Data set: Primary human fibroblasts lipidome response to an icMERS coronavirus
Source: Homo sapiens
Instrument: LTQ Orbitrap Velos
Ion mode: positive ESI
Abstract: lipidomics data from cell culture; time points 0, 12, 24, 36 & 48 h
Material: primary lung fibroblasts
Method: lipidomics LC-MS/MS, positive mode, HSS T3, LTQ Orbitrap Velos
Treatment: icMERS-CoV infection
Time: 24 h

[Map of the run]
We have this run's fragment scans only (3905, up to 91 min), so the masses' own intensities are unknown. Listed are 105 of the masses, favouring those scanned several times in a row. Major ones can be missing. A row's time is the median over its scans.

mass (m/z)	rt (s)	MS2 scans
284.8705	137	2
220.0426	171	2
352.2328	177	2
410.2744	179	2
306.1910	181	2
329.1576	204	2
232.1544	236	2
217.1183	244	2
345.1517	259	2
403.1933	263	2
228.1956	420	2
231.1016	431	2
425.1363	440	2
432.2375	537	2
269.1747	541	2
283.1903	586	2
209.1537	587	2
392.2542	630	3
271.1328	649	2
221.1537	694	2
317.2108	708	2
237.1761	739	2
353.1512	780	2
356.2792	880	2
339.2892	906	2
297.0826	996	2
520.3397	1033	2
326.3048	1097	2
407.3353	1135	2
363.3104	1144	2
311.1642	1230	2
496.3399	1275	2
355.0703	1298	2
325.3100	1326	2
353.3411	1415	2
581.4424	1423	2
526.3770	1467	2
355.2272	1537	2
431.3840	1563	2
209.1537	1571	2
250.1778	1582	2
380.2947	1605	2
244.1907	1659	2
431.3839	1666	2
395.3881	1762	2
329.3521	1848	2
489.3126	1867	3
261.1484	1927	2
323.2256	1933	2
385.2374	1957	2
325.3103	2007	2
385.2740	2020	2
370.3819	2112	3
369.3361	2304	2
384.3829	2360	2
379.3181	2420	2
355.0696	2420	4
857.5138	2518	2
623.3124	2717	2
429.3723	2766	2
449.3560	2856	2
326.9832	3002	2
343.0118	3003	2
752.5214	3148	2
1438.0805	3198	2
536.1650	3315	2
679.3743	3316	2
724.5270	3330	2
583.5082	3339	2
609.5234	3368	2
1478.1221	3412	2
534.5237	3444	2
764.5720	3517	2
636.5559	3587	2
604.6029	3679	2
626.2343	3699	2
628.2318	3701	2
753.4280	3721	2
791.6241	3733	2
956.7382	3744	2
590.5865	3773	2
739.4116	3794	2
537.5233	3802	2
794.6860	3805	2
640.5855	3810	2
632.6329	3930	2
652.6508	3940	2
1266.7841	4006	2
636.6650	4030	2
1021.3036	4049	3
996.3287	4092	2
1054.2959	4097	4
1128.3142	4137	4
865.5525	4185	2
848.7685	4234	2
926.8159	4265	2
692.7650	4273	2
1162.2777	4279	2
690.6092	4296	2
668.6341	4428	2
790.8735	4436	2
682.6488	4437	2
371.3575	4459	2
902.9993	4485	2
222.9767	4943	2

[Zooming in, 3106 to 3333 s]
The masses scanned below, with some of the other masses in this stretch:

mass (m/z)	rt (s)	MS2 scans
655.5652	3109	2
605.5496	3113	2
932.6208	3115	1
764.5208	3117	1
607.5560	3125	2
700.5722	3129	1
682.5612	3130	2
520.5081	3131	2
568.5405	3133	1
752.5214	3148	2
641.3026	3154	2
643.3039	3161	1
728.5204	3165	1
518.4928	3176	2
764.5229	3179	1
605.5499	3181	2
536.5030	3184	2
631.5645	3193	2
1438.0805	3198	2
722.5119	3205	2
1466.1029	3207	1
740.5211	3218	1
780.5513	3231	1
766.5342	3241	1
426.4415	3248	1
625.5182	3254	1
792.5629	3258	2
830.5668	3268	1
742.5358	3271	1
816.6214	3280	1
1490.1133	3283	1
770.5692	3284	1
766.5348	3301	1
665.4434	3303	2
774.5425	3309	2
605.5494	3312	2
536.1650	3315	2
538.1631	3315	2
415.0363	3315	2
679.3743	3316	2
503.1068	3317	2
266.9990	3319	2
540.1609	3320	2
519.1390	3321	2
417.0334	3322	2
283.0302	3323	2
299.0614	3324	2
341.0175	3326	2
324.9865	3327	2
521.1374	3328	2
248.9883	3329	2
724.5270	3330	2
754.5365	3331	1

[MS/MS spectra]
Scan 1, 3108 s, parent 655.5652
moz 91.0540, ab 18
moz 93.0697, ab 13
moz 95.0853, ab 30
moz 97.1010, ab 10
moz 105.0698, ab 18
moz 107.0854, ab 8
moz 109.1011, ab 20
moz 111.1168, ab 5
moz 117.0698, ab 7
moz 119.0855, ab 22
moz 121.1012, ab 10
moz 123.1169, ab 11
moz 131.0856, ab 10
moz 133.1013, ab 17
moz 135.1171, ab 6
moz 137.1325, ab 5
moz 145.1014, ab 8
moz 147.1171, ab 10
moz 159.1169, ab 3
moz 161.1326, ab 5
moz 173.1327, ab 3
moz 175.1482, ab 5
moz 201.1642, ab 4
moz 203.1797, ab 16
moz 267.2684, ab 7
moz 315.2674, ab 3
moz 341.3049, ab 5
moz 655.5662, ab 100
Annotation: Likely formula C43H76O5 ([M+H-H2O]+, ion C43H75O4+).
Fragment ions:
- 91.0540 C7H7+
- 93.0697 C7H9+
- 95.0853 C7H11+
- 97.1010 C7H13+
- 105.0698 C8H9+
- 107.0854 C8H11+
- 109.1011 C8H13+
- 111.1168 C8H15+
- 117.0698 C9H9+
- 119.0855 C9H11+
- 121.1012 C9H13+
- 123.1169 C9H15+
- 131.0856 C10H11+
- 133.1013 C10H13+
- 135.1171 C10H15+
- 137.1325 C10H17+
- 145.1014 C11H13+
- 147.1171 C11H15+
- 159.1169 C12H15+
- 161.1326 C12H17+
- 173.1327 C13H17+
- 175.1482 C13H19+
- 201.1642 C15H21+
- 203.1797 C15H23+
- 267.2684 C18H35O+
- 315.2674 C22H35O+
- 341.3049 C21H41O3+
- 655.5662 precursor

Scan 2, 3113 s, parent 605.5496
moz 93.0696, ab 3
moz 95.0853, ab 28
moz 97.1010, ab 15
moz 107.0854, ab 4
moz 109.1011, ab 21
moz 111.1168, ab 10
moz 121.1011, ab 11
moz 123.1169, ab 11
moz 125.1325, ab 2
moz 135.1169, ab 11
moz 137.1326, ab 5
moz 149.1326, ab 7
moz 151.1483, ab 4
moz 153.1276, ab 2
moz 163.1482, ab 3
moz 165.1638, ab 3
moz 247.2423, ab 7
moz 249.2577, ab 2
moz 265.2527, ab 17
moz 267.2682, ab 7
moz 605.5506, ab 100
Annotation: Likely formula C39H74O5 ([M+H-H2O]+, ion C39H73O4+).
Fragment ions:
- 93.0696 C7H9+
- 95.0853 C7H11+
- 97.1010 C7H13+
- 107.0854 C8H11+
- 109.1011 C8H13+
- 111.1168 C8H15+
- 121.1011 C9H13+
- 123.1169 C9H15+
- 125.1325 C9H17+
- 135.1169 C10H15+
- 137.1326 C10H17+
- 149.1326 C11H17+
- 151.1483 C11H19+
- 153.1276 C10H17O+
- 163.1482 C12H19+
- 165.1638 C12H21+
- 247.2423 C18H31+
- 249.2577 C18H33+
- 265.2527 C18H33O+
- 267.2682 C18H35O+
- 605.5506 precursor

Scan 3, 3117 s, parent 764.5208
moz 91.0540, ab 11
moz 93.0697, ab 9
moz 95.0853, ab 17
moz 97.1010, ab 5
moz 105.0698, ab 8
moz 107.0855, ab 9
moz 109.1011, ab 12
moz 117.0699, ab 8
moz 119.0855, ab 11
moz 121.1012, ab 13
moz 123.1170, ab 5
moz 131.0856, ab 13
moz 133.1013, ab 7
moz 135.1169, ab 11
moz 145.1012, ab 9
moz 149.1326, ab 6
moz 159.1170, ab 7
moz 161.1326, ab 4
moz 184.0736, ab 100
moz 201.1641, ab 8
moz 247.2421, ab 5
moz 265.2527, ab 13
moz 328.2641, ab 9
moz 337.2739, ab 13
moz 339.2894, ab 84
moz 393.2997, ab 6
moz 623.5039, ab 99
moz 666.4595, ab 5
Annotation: Composition C43H75NO8P+; not identified further. Likely class: Glycerophospholipids.
Fragment ions:
- 91.0540 C7H7+
- 93.0697 C7H9+
- 95.0853 C7H11+
- 97.1010 C7H13+
- 105.0698 C8H9+
- 107.0855 C8H11+
- 109.1011 C8H13+
- 117.0699 C9H9+
- 119.0855 C9H11+
- 121.1012 C9H13+
- 123.1170 C9H15+
- 131.0856 C10H11+
- 133.1013 C10H13+
- 135.1169 C10H15+
- 145.1012 C11H13+
- 149.1326 C11H17+
- 159.1170 C12H15+
- 161.1326 C12H17+
- 184.0736 C5H15NO4P+
- 201.1641 C15H21+
- 247.2421 C18H31+
- 265.2527 C18H33O+
- 328.2641 C22H34NO+
- 337.2739 C21H37O3+
- 339.2894 C21H39O3+
- 393.2997 C24H41O4+
- 623.5039 C41H67O4+

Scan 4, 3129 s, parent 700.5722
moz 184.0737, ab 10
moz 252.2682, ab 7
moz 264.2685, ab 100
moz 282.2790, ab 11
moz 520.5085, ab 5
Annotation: hexosylceramide; HexCer 18:1;O2/16:0; C40H77NO8; [M+H]+.
Fragment ions:
- 252.2682 C17H34N+
- 264.2685 C18H34N+
- 282.2790 C18H36NO+
- 520.5085 C34H66NO2+

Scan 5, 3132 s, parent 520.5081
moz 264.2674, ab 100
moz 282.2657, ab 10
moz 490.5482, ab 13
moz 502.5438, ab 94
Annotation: Cer 18:1;O2/16:0, C34H67NO3, [M+H-H2O]+; ceramide by its class-specific fragments. Double-bond positions are not determined.
Fragment ions:
- 264.2674 C18H34N+

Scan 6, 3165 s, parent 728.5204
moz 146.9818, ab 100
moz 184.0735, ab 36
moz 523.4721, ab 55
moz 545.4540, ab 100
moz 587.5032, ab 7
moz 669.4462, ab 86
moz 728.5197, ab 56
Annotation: Composition C38H76NNaO8P+; not identified further. Likely class: Glycerophospholipids.
Fragment ions:
- 146.9818 C2H5NaO4P+
- 523.4721 C33H63O4+
- 669.4462 C35H67NaO8P+ loss of C3H9N
- 728.5197 precursor

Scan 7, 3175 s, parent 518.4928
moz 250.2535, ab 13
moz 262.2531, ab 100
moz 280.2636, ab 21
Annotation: Composition C34H64NO2+; not identified further. Likely class: Sphingolipids.
Fragment ions:
- 250.2535 C17H32N+
- 262.2531 C18H32N+
- 280.2636 C18H34NO+

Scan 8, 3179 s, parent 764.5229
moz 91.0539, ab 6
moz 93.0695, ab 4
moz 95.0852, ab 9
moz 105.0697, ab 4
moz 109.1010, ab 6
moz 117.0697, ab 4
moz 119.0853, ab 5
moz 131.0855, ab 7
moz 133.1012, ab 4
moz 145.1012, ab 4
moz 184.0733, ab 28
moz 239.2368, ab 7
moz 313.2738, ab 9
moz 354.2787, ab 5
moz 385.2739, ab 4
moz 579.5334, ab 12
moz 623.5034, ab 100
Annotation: Composition C43H75NO8P+; not identified further.
Fragment ions:
- 91.0539 C7H7+
- 93.0695 C7H9+
- 95.0852 C7H11+
- 105.0697 C8H9+
- 109.1010 C8H13+
- 117.0697 C9H9+
- 119.0853 C9H11+
- 131.0855 C10H11+
- 133.1012 C10H13+
- 145.1012 C11H13+
- 184.0733 C5H15NO4P+
- 239.2368 C16H31O+
- 313.2738 C19H37O3+
- 354.2787 C24H36NO+
- 385.2739 C25H37O3+
- 579.5334 C37H71O4+
- 623.5034 C41H67O4+

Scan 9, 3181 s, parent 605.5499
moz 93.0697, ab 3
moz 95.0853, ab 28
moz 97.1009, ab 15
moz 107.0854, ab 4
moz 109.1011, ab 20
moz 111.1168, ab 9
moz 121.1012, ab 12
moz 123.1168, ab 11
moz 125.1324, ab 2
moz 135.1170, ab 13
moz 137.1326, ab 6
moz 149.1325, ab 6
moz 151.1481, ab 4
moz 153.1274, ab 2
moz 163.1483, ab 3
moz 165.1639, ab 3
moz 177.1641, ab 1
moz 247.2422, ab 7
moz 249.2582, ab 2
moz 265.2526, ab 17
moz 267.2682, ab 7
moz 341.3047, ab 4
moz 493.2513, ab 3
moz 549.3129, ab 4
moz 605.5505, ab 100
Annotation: Likely formula C39H74O5 ([M+H-H2O]+, ion C39H73O4+).
Fragment ions:
- 93.0697 C7H9+
- 95.0853 C7H11+
- 97.1009 C7H13+
- 107.0854 C8H11+
- 109.1011 C8H13+
- 111.1168 C8H15+
- 121.1012 C9H13+
- 123.1168 C9H15+
- 125.1324 C9H17+
- 135.1170 C10H15+
- 137.1326 C10H17+
- 149.1325 C11H17+
- 151.1481 C11H19+
- 153.1274 C10H17O+
- 163.1483 C12H19+
- 165.1639 C12H21+
- 177.1641 C13H21+
- 247.2422 C18H31+
- 249.2582 C18H33+
- 265.2526 C18H33O+
- 267.2682 C18H35O+
- 341.3047 C21H41O3+
- 605.5505 precursor

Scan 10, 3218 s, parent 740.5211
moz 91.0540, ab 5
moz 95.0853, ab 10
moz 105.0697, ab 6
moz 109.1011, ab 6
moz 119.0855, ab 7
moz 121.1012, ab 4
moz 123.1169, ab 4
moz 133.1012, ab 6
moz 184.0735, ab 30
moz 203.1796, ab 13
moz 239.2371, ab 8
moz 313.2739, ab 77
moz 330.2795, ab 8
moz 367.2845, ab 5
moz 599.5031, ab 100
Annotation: Composition C41H75NO8P+; not identified further.
Fragment ions:
- 91.0540 C7H7+
- 95.0853 C7H11+
- 105.0697 C8H9+
- 109.1011 C8H13+
- 119.0855 C9H11+
- 121.1012 C9H13+
- 123.1169 C9H15+
- 133.1012 C10H13+
- 184.0735 C5H15NO4P+
- 203.1796 C15H23+
- 239.2371 C16H31O+
- 313.2739 C19H37O3+
- 330.2795 C22H36NO+
- 367.2845 C22H39O4+
- 599.5031 C39H67O4+

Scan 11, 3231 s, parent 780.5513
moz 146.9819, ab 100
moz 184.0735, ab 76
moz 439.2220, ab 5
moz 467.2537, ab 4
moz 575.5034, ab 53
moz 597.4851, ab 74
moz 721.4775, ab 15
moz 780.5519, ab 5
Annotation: Likely formula C42H80NO8P ([M+Na]+, ion C42H80NNaO8P+).
Fragment ions:
- 146.9819 C2H5NaO4P+
- 439.2220 C21H37NaO6P+
- 467.2537 C23H41NaO6P+
- 575.5034 C37H67O4+
- 721.4775 C39H71NaO8P+ loss of C3H9N
- 780.5519 precursor

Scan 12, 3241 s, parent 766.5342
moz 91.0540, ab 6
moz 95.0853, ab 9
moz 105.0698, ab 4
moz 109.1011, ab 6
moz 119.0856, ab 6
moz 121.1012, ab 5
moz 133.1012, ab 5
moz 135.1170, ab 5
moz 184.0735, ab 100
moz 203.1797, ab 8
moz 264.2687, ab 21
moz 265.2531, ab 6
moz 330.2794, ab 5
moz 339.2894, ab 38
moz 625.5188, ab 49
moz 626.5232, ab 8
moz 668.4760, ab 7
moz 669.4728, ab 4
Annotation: Composition C43H77NO8P+; not identified further.
Fragment ions:
- 91.0540 C7H7+
- 95.0853 C7H11+
- 105.0698 C8H9+
- 109.1011 C8H13+
- 119.0856 C9H11+
- 121.1012 C9H13+
- 133.1012 C10H13+
- 135.1170 C10H15+
- 184.0735 C5H15NO4P+
- 203.1797 C15H23+
- 264.2687 C18H34N+
- 265.2531 C18H33O+
- 330.2794 C22H36NO+
- 339.2894 C21H39O3+
- 625.5188 C41H69O4+

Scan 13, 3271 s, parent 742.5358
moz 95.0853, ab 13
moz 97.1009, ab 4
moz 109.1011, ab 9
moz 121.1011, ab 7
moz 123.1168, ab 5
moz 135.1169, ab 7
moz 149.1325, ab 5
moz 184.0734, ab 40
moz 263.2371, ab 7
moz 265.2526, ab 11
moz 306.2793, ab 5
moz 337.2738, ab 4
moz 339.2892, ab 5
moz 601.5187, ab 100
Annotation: Composition C41H77NO8P+; not identified further.
Fragment ions:
- 95.0853 C7H11+
- 97.1009 C7H13+
- 109.1011 C8H13+
- 121.1011 C9H13+
- 123.1168 C9H15+
- 135.1169 C10H15+
- 149.1325 C11H17+
- 184.0734 C5H15NO4P+
- 263.2371 C18H31O+
- 265.2526 C18H33O+
- 306.2793 C20H36NO+
- 337.2738 C21H37O3+
- 339.2892 C21H39O3+
- 601.5187 C39H69O4+

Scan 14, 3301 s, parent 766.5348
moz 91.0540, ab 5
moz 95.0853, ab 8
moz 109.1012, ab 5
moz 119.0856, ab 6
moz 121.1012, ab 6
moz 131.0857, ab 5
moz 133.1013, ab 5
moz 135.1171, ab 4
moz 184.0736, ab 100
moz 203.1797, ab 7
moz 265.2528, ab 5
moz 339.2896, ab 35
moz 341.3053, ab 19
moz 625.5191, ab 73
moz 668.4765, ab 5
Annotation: Composition C43H77NO8P+; not identified further.
Fragment ions:
- 91.0540 C7H7+
- 95.0853 C7H11+
- 109.1012 C8H13+
- 119.0856 C9H11+
- 121.1012 C9H13+
- 131.0857 C10H11+
- 133.1013 C10H13+
- 135.1171 C10H15+
- 184.0736 C5H15NO4P+
- 203.1797 C15H23+
- 265.2528 C18H33O+
- 339.2896 C21H39O3+
- 341.3053 C21H41O3+
- 625.5191 C41H69O4+

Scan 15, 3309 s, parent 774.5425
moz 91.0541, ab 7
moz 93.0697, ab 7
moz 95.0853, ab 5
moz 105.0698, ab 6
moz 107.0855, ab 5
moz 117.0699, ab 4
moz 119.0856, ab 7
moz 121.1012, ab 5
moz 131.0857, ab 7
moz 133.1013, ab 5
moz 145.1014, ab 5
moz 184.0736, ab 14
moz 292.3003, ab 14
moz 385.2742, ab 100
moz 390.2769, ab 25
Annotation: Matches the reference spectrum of PE O-40:8: C45H76NO7P, ion [M+H]+.
Fragment ions:
- 91.0541 C7H7+
- 93.0697 C7H9+
- 95.0853 C7H11+
- 105.0698 C8H9+
- 107.0855 C8H11+
- 117.0699 C9H9+
- 119.0856 C9H11+
- 121.1012 C9H13+
- 131.0857 C10H11+
- 133.1013 C10H13+
- 145.1014 C11H13+
- 184.0736 C5H15NO4P+
- 292.3003 C20H38N+
- 385.2742 C25H37O3+
- 390.2769 C20H41NO4P+

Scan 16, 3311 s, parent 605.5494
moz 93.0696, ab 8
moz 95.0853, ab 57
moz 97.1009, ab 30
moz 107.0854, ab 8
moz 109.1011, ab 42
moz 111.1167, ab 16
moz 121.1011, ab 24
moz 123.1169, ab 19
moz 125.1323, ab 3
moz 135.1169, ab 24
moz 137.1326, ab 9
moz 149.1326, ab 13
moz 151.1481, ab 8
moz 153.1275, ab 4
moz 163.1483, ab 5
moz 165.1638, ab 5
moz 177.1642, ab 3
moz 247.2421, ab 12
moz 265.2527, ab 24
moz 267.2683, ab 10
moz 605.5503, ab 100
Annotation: Likely formula C39H74O5 ([M+H-H2O]+, ion C39H73O4+).
Fragment ions:
- 93.0696 C7H9+
- 95.0853 C7H11+
- 97.1009 C7H13+
- 107.0854 C8H11+
- 109.1011 C8H13+
- 111.1167 C8H15+
- 121.1011 C9H13+
- 123.1169 C9H15+
- 125.1323 C9H17+
- 135.1169 C10H15+
- 137.1326 C10H17+
- 149.1326 C11H17+
- 151.1481 C11H19+
- 153.1275 C10H17O+
- 163.1483 C12H19+
- 165.1638 C12H21+
- 177.1642 C13H21+
- 247.2421 C18H31+
- 265.2527 C18H33O+
- 267.2683 C18H35O+
- 605.5503 precursor

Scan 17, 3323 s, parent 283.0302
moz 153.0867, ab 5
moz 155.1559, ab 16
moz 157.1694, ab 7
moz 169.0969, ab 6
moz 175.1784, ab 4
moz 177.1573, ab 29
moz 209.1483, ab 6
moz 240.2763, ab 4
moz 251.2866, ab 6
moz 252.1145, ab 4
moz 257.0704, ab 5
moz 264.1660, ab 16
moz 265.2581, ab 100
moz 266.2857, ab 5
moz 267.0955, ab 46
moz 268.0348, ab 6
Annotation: Formula: undetermined. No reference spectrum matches.

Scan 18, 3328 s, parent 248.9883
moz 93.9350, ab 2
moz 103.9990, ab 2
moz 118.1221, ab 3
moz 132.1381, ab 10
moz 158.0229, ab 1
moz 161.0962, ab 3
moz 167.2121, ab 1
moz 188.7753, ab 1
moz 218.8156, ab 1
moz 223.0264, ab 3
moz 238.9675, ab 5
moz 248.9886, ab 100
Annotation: Formula: undetermined. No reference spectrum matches.

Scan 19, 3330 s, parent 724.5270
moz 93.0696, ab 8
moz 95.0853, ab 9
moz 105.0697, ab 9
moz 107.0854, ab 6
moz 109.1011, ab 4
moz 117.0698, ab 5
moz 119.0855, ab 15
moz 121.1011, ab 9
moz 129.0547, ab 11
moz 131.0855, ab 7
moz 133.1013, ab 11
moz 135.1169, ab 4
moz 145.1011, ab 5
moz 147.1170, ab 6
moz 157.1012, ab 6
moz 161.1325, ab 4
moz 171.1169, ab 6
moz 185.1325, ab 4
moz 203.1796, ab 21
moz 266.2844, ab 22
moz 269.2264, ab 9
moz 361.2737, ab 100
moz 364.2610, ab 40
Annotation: Composition C41H75NO7P+; not identified further.
Fragment ions:
- 93.0696 C7H9+
- 95.0853 C7H11+
- 105.0697 C8H9+
- 107.0854 C8H11+
- 109.1011 C8H13+
- 117.0698 C9H9+
- 119.0855 C9H11+
- 121.1011 C9H13+
- 129.0547 C6H9O3+
- 131.0855 C10H11+
- 133.1013 C10H13+
- 135.1169 C10H15+
- 145.1011 C11H13+
- 147.1170 C11H15+
- 157.1012 C12H13+
- 161.1325 C12H17+
- 171.1169 C13H15+
- 185.1325 C14H17+
- 203.1796 C15H23+
- 266.2844 C18H36N+
- 269.2264 C20H29+
- 361.2737 C23H37O3+
- 364.2610 C18H39NO4P+

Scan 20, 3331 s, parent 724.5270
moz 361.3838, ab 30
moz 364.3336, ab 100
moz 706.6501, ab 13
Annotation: Composition C41H75NO7P+; not identified further. Likely class: Glycerophospholipids. A better scan would help confirm this.
Fragment ions:
- 361.3838 C26H49+

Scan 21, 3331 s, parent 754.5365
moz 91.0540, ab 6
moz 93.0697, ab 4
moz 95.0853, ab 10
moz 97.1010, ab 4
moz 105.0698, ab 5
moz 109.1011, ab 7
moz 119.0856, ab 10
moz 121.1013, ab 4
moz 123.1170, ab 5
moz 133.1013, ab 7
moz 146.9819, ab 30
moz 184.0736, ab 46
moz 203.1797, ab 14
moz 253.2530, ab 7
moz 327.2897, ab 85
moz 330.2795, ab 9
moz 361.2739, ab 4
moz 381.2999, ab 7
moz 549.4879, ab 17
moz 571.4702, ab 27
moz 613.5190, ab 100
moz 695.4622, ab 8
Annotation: Composition C42H77NO8P+; not identified further.
Fragment ions:
- 91.0540 C7H7+
- 93.0697 C7H9+
- 95.0853 C7H11+
- 97.1010 C7H13+
- 105.0698 C8H9+
- 109.1011 C8H13+
- 119.0856 C9H11+
- 121.1013 C9H13+
- 123.1170 C9H15+
- 133.1013 C10H13+
- 184.0736 C5H15NO4P+
- 203.1797 C15H23+
- 253.2530 C17H33O+
- 327.2897 C20H39O3+
- 330.2795 C22H36NO+
- 361.2739 C23H37O3+
- 381.2999 C23H41O4+
- 549.4879 C35H65O4+
- 571.4702 C37H63O4+
- 613.5190 C40H69O4+
- 695.4622 C39H68O8P+ loss of C3H9N

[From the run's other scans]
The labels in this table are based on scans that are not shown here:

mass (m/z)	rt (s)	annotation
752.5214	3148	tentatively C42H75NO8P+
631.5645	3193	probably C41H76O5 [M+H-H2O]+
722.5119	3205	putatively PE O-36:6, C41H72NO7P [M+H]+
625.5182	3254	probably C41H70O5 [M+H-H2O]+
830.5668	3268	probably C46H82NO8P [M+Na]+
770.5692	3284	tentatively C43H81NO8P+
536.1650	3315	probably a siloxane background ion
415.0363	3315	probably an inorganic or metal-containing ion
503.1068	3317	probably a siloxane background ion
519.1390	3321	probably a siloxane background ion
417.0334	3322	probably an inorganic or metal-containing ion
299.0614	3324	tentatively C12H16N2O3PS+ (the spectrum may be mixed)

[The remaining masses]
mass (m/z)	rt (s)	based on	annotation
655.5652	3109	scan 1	probably C43H76O5 [M+H-H2O]+
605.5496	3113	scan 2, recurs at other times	probably C39H74O5 [M+H-H2O]+ (perhaps background, or a peak's tail)
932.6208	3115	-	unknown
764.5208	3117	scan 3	C43H75NO8P+
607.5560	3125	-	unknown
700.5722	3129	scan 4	HexCer 18:1;O2/16:0, C40H77NO8 [M+H]+
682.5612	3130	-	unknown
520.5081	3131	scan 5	Cer 18:1;O2/16:0, C34H67NO3 [M+H-H2O]+
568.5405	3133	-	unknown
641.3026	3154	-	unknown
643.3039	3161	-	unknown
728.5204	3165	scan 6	C38H76NNaO8P+
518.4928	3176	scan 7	C34H64NO2+
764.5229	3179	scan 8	C43H75NO8P+
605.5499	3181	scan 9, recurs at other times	probably C39H74O5 [M+H-H2O]+ (perhaps background, or a peak's tail)
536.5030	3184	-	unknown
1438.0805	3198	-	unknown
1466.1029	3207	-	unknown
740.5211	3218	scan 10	C41H75NO8P+
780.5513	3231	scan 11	probably C42H80NO8P [M+Na]+
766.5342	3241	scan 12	C43H77NO8P+
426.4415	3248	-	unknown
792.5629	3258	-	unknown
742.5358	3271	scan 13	C41H77NO8P+
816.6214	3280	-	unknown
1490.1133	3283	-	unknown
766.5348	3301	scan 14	C43H77NO8P+
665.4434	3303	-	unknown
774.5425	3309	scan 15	putatively PE O-40:8, C45H76NO7P [M+H]+
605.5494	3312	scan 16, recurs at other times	probably C39H74O5 [M+H-H2O]+ (perhaps background, or a peak's tail)
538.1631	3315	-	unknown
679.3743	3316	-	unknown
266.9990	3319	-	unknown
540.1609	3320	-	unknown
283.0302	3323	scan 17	unknown
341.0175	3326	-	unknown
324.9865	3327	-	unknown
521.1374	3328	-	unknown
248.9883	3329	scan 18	unknown
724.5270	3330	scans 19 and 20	C41H75NO7P+
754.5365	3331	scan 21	C42H77NO8P+